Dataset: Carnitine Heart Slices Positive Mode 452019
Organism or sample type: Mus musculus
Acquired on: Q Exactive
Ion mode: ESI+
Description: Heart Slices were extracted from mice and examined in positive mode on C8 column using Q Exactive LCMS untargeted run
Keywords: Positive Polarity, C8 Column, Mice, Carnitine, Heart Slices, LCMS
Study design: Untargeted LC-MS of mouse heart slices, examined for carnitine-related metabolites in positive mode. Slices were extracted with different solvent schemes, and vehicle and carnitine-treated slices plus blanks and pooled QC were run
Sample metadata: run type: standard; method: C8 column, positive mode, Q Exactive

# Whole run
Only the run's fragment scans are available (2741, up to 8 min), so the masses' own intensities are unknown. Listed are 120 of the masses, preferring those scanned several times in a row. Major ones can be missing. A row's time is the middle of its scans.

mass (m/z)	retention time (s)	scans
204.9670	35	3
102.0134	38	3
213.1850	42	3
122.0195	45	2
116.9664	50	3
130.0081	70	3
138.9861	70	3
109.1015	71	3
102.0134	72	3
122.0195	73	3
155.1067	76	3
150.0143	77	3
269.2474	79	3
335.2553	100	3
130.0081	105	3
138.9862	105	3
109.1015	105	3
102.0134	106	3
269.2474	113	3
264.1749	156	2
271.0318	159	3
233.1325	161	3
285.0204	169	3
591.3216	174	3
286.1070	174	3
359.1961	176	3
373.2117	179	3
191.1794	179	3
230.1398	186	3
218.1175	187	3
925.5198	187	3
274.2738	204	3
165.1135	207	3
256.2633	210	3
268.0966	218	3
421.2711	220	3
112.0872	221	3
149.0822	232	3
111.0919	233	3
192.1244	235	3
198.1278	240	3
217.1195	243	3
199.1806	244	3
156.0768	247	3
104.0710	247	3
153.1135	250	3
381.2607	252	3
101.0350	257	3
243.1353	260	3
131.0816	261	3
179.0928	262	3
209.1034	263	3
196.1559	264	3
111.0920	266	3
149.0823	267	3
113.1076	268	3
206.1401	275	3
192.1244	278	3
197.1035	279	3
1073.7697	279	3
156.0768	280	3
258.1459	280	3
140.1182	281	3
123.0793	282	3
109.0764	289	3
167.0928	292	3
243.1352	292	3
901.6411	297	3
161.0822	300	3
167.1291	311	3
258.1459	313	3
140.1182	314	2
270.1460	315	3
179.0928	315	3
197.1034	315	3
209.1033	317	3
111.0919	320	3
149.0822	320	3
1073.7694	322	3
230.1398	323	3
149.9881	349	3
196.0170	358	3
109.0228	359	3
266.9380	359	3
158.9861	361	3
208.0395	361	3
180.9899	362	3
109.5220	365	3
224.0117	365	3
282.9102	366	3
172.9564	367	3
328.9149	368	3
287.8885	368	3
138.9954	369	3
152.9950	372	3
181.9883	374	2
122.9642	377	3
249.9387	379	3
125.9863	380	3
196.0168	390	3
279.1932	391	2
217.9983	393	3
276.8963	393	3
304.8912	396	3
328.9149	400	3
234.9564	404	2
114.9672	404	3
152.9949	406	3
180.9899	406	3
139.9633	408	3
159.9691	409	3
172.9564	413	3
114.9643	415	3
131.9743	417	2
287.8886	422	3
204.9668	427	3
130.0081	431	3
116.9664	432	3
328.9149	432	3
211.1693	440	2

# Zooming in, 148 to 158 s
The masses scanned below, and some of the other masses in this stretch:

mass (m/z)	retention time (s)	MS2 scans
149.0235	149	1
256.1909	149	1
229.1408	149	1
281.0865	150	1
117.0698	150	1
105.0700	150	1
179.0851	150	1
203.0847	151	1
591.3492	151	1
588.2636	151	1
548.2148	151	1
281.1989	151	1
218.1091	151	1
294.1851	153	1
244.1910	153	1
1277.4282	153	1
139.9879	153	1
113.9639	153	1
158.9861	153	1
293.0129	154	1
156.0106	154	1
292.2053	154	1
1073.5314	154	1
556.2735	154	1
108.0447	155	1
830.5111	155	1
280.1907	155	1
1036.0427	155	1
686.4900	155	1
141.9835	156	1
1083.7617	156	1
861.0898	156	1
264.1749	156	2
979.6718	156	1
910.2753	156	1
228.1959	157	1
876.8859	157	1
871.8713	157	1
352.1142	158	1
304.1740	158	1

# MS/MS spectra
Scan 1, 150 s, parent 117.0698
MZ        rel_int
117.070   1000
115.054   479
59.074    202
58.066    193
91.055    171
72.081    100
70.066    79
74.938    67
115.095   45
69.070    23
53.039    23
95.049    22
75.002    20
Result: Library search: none. No confident formula. Fragments with one fitting formula: 115.054 C9H7+, 91.055 C7H7+.

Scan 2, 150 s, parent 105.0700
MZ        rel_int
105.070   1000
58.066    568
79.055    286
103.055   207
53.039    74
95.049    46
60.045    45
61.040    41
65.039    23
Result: The ion is C8H9+.

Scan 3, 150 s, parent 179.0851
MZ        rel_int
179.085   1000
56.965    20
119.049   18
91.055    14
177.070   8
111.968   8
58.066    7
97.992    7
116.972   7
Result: Tentative composition C14H11+. A better scan would help confirm this.

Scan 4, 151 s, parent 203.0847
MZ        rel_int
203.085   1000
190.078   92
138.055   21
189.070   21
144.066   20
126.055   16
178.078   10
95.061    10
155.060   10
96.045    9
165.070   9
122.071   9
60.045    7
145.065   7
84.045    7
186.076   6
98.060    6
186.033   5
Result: Tentative composition C16H11+. May be an in-source fragment. Confidence 0.84.
Assigned peaks:
  203.085 = C16H11+ precursor
  190.078 = C15H10+•
  189.070 = C15H9+ loss of CH2
  178.078 = C14H10+•
  165.070 = C13H9+ loss of C3H2

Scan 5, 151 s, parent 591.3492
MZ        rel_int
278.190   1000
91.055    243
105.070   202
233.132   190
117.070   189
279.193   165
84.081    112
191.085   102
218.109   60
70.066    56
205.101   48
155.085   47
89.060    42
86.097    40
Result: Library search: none. No confident formula. Fragments with one fitting formula: 117.070 C9H9+, 105.070 C8H9+, 91.055 C7H7+, 84.081 C5H10N+, 70.066 C4H8N+.

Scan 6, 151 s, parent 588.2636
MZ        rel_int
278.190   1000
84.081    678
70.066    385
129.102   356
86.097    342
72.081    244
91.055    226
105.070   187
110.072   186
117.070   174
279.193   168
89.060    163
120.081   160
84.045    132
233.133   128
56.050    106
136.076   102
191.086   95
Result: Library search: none. No confident formula. Fragments with one fitting formula: 136.076 C8H10NO+, 129.102 C6H13N2O+, 120.081 C8H10N+, 117.070 C9H9+, 110.072 C5H8N3+, 105.070 C8H9+, 91.055 C7H7+, 89.060 C4H9O2+, 86.097 C5H12N+, 84.081 C5H10N+, 84.045 C4H6NO+, 72.081 C4H10N+.

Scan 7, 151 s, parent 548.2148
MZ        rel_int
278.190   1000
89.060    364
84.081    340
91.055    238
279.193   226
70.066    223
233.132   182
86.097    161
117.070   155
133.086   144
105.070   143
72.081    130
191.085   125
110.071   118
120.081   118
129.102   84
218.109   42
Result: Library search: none. No confident formula. Fragments with one fitting formula: 133.086 C6H13O3+, 129.102 C6H13N2O+, 120.081 C8H10N+, 117.070 C9H9+, 110.071 C5H8N3+, 105.070 C8H9+, 91.055 C7H7+, 89.060 C4H9O2+, 86.097 C5H12N+, 84.081 C5H10N+, 72.081 C4H10N+, 70.066 C4H8N+.

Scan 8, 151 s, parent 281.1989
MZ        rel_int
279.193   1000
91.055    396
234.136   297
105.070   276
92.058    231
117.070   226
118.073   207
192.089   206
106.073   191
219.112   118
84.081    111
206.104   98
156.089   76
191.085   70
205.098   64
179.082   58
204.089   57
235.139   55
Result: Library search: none. No confident formula. Fragments with one fitting formula: 117.070 C9H9+, 105.070 C8H9+, 91.055 C7H7+, 84.081 C5H10N+.

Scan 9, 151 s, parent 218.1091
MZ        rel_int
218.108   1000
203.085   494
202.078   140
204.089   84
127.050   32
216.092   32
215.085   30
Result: Likely metal adduct ion. Confidence 0.51.

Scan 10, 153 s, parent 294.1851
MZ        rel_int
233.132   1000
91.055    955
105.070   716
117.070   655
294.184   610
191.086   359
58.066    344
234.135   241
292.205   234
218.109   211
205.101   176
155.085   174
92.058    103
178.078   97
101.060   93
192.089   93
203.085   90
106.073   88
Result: Likely Amitriptylinoxide, C[N+](C)([O-])CCC=C1c2ccccc2CCc2ccccc21 (C20H23NO, [M+H]+). Confidence 0.81. Class: Dibenzocycloheptenes.
Assigned peaks:
  294.184 = C20H24NO+ precursor
  233.132 = C18H17+ (piece *CCC=C1c2ccccc2CCc2ccccc21)
  218.109 = C17H14+•
  205.101 = C16H13+ (piece *C=C1c2ccccc2CCc2ccccc21)
  191.086 = C15H11+
  155.085 = C12H11+
  117.070 = C9H9+
  105.070 = C8H9+
  91.055 = C7H7+ benzyl/tropylium
  58.066 = C3H8N+ dimethyliminium
Possible structures for C20H23NO [M+H]+ (probability):
  Amitriptylinoxide, C[N+](C)([O-])CCC=C1c2ccccc2CCc2ccccc21, p=0.81
  something else, p=0.19

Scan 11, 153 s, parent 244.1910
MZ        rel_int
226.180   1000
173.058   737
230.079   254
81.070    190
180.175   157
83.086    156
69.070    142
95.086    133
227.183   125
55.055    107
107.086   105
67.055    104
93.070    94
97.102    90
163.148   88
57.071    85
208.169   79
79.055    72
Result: The ion is C13H26NO3+. Confidence 0.98.
Assigned peaks:
  226.180 = C13H24NO2+ loss of H2O
  208.169 = C13H22NO+ loss of 2 H2O
  180.175 = C12H22N+ loss of CH2O2 + H2O
  163.148 = C12H19+
  107.086 = C8H11+
  97.102 = C7H13+
  95.086 = C7H11+
  93.070 = C7H9+
  83.086 = C6H11+
  81.070 = C6H9+
  79.055 = C6H7+
  69.070 = C5H9+
  67.055 = C5H7+
  57.071 = C4H9+
  55.055 = C4H7+

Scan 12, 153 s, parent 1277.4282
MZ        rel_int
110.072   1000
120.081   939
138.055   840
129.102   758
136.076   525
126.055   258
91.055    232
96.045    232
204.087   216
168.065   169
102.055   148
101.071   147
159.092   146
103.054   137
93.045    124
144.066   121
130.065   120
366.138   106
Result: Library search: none. No confident formula. Fragments with one fitting formula: 168.065 C8H10NO3+, 159.092 C10H11N2+, 144.066 C6H10NO3+, 138.055 C7H8NO2+, 136.076 C8H10NO+, 130.065 C9H8N+, 129.102 C6H13N2O+, 126.055 C6H8NO2+, 120.081 C8H10N+, 110.072 C5H8N3+, 103.054 C8H7+, 102.055 C4H8NO2+, 101.071 C4H9N2O+, 96.045 C5H6NO+, 93.045 C5H5N2+, 91.055 C7H7+.

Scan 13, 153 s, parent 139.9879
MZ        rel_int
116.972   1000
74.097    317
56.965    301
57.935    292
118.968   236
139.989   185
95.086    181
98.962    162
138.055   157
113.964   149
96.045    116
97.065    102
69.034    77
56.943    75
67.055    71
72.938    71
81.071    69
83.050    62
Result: Likely inorganic or metal-containing ion. A better scan would help confirm this. Confidence 0.78.

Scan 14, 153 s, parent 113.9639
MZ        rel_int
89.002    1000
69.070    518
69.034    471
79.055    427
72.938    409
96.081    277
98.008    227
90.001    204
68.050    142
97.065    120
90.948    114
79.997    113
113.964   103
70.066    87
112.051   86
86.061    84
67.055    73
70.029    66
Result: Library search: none. No confident formula.

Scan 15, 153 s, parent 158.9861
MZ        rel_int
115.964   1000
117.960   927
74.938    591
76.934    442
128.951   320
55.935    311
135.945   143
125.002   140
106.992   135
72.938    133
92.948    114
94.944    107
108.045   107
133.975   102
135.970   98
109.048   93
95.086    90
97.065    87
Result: Likely inorganic or metal-containing ion. Confidence 0.80.

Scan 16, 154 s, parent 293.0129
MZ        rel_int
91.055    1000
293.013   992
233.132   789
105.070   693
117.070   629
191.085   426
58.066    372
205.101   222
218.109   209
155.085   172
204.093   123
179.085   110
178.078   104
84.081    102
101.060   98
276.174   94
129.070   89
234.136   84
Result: Tentatively sulfamethizole, Cc1nnc(NS(=O)(=O)c2ccc(N)cc2)s1 or a related isomer (C9H10N4O2S2, [M+Na]+). This ion alone may not settle the call. Confidence 0.52.
Assigned peaks:
  293.013 = C9H10N4NaO2S2+ precursor
  101.060 = C5H9O2+
  91.055 = C7H7+
  58.066 = C3H8N+

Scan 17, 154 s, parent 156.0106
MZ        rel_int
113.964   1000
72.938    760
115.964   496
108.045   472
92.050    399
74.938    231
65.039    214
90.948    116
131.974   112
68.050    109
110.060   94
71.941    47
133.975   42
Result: Ion C6H6NO2S+, likely [M+H]+ of C6H5NO2S; structure open. Confidence 0.80.
Assigned peaks:
  113.964 = C3NO2S+ loss of C3H6
  108.045 = C6H6NO+ loss of OS
  92.050 = C6H6N+ loss of O2S
  68.050 = C4H6N+ loss of C2O2S
  65.039 = C5H5+ loss of CHNO2S

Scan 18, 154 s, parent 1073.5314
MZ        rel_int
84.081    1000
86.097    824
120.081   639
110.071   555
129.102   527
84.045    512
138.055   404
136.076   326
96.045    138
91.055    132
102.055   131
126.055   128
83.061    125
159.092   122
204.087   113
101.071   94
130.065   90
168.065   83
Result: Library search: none. No confident formula. Fragments with one fitting formula: 168.065 C8H10NO3+, 159.092 C10H11N2+, 138.055 C7H8NO2+, 136.076 C8H10NO+, 130.065 C9H8N+, 129.102 C6H13N2O+, 126.055 C6H8NO2+, 120.081 C8H10N+, 110.071 C5H8N3+, 102.055 C4H8NO2+, 101.071 C4H9N2O+, 96.045 C5H6NO+, 91.055 C7H7+, 86.097 C5H12N+, 84.081 C5H10N+, 84.045 C4H6NO+, 83.061 C4H7N2+.

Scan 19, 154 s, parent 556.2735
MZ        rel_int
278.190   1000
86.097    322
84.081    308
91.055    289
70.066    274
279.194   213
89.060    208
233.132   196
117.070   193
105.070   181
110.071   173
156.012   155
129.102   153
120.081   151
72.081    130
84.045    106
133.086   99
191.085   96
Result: Tentative composition C23H38N7O9+. The call may need more than this one scan. Confidence 0.66.
Assigned peaks:
  191.085 = C15H11+
  133.086 = C6H13O3+
  129.102 = C6H13N2O+
  120.081 = C8H10N+
  117.070 = C9H9+
  110.071 = C5H8N3+
  105.070 = C8H9+
  91.055 = C7H7+
  89.060 = C4H9O2+
  86.097 = C5H12N+
  84.081 = C5H10N+
  84.045 = C4H6NO+
  72.081 = C4H10N+
  70.066 = C4H8N+

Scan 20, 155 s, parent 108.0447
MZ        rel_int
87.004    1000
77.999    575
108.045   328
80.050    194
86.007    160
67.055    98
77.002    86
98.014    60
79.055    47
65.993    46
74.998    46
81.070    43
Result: Tentative composition C6H6NO+. May be an in-source fragment. Much of the strong signal is not assigned to this ion.

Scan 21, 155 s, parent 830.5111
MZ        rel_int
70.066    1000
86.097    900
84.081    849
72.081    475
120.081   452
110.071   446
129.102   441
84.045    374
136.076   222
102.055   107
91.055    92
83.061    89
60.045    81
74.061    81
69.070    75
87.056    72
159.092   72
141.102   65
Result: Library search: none. No confident formula. Fragments with one fitting formula: 159.092 C10H11N2+, 141.102 C7H13N2O+, 136.076 C8H10NO+, 129.102 C6H13N2O+, 120.081 C8H10N+, 110.071 C5H8N3+, 102.055 C4H8NO2+, 91.055 C7H7+, 87.056 C3H7N2O+, 86.097 C5H12N+, 84.081 C5H10N+, 84.045 C4H6NO+, 83.061 C4H7N2+, 74.061 C3H8NO+, 72.081 C4H10N+, 70.066 C4H8N+, 69.070 C5H9+.

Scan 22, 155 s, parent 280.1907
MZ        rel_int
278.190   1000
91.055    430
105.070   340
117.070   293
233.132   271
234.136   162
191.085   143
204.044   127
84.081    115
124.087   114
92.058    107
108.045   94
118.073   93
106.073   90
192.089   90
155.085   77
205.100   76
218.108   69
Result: Tentative composition C16H26NO3+. This ion alone may not settle the call.

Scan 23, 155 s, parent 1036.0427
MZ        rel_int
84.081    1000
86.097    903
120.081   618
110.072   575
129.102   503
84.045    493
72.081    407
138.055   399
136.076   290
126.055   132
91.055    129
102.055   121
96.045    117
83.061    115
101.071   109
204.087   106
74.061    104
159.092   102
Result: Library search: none. No confident formula. Fragments with one fitting formula: 159.092 C10H11N2+, 138.055 C7H8NO2+, 136.076 C8H10NO+, 129.102 C6H13N2O+, 126.055 C6H8NO2+, 120.081 C8H10N+, 110.072 C5H8N3+, 102.055 C4H8NO2+, 101.071 C4H9N2O+, 96.045 C5H6NO+, 91.055 C7H7+, 86.097 C5H12N+, 84.081 C5H10N+, 84.045 C4H6NO+, 83.061 C4H7N2+, 74.061 C3H8NO+, 72.081 C4H10N+.

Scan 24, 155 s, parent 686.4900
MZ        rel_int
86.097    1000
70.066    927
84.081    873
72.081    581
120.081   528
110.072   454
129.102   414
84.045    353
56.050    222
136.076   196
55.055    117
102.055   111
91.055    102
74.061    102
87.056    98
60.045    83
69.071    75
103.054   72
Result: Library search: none. No confident formula. Fragments with one fitting formula: 136.076 C8H10NO+, 129.102 C6H13N2O+, 120.081 C8H10N+, 110.072 C5H8N3+, 103.054 C8H7+, 102.055 C4H8NO2+, 91.055 C7H7+, 87.056 C3H7N2O+, 86.097 C5H12N+, 84.081 C5H10N+, 84.045 C4H6NO+, 74.061 C3H8NO+, 72.081 C4H10N+.

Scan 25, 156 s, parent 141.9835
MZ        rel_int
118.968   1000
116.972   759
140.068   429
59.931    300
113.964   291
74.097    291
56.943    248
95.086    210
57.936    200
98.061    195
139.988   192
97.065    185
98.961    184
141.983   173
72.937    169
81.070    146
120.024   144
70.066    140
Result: Likely inorganic or metal-containing ion. A better scan would help confirm this. Confidence 0.78.

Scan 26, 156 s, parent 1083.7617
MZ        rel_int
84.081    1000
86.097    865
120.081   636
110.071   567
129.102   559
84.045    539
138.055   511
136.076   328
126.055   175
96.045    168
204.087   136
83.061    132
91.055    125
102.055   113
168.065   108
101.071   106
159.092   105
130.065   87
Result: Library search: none. No confident formula. Fragments with one fitting formula: 168.065 C8H10NO3+, 159.092 C10H11N2+, 138.055 C7H8NO2+, 136.076 C8H10NO+, 130.065 C9H8N+, 129.102 C6H13N2O+, 126.055 C6H8NO2+, 120.081 C8H10N+, 110.071 C5H8N3+, 102.055 C4H8NO2+, 101.071 C4H9N2O+, 96.045 C5H6NO+, 91.055 C7H7+, 86.097 C5H12N+, 84.081 C5H10N+, 84.045 C4H6NO+, 83.061 C4H7N2+.

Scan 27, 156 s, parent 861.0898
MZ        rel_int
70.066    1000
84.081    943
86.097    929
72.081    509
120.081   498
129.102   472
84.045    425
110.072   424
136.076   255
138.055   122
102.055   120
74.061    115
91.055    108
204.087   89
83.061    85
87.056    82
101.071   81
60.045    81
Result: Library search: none. No confident formula. Fragments with one fitting formula: 138.055 C7H8NO2+, 136.076 C8H10NO+, 129.102 C6H13N2O+, 120.081 C8H10N+, 110.072 C5H8N3+, 102.055 C4H8NO2+, 101.071 C4H9N2O+, 91.055 C7H7+, 87.056 C3H7N2O+, 86.097 C5H12N+, 84.081 C5H10N+, 84.045 C4H6NO+, 83.061 C4H7N2+, 74.061 C3H8NO+, 72.081 C4H10N+.

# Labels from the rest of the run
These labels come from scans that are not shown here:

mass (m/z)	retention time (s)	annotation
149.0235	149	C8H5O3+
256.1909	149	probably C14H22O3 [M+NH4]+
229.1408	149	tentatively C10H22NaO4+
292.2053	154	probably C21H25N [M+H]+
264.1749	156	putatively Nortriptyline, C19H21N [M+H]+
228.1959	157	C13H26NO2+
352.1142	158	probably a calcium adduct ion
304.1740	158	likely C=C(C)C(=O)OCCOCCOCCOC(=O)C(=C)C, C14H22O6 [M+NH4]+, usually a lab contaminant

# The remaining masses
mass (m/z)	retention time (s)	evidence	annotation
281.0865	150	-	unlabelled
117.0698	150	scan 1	unlabelled
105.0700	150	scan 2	probably C8H9+
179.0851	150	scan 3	tentatively C14H11+
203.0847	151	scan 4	tentatively C16H11+
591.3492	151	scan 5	unlabelled
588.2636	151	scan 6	unlabelled
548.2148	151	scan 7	unlabelled
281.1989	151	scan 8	unlabelled
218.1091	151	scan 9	probably a metal adduct ion
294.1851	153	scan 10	likely Amitriptylinoxide, C20H23NO [M+H]+
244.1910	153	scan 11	C13H26NO3+
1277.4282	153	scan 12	unlabelled
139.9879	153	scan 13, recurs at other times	probably an inorganic or metal-containing ion (perhaps background, or a peak's tail)
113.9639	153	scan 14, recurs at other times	unlabelled (perhaps background, or a peak's tail)
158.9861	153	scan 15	probably an inorganic or metal-containing ion
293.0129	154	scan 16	tentatively sulfamethizole or an isomer, C9H10N4O2S2 [M+Na]+, often an added standard
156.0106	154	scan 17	probably C6H5NO2S [M+H]+
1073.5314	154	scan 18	unlabelled
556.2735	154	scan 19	tentatively C23H38N7O9+
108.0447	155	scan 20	tentatively C6H6NO+ (the spectrum may be mixed)
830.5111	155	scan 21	unlabelled
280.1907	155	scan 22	tentatively C16H26NO3+
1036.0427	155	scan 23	unlabelled
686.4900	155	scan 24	unlabelled
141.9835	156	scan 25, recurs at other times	probably an inorganic or metal-containing ion (perhaps background, or a peak's tail)
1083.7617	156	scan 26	unlabelled
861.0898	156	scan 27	unlabelled
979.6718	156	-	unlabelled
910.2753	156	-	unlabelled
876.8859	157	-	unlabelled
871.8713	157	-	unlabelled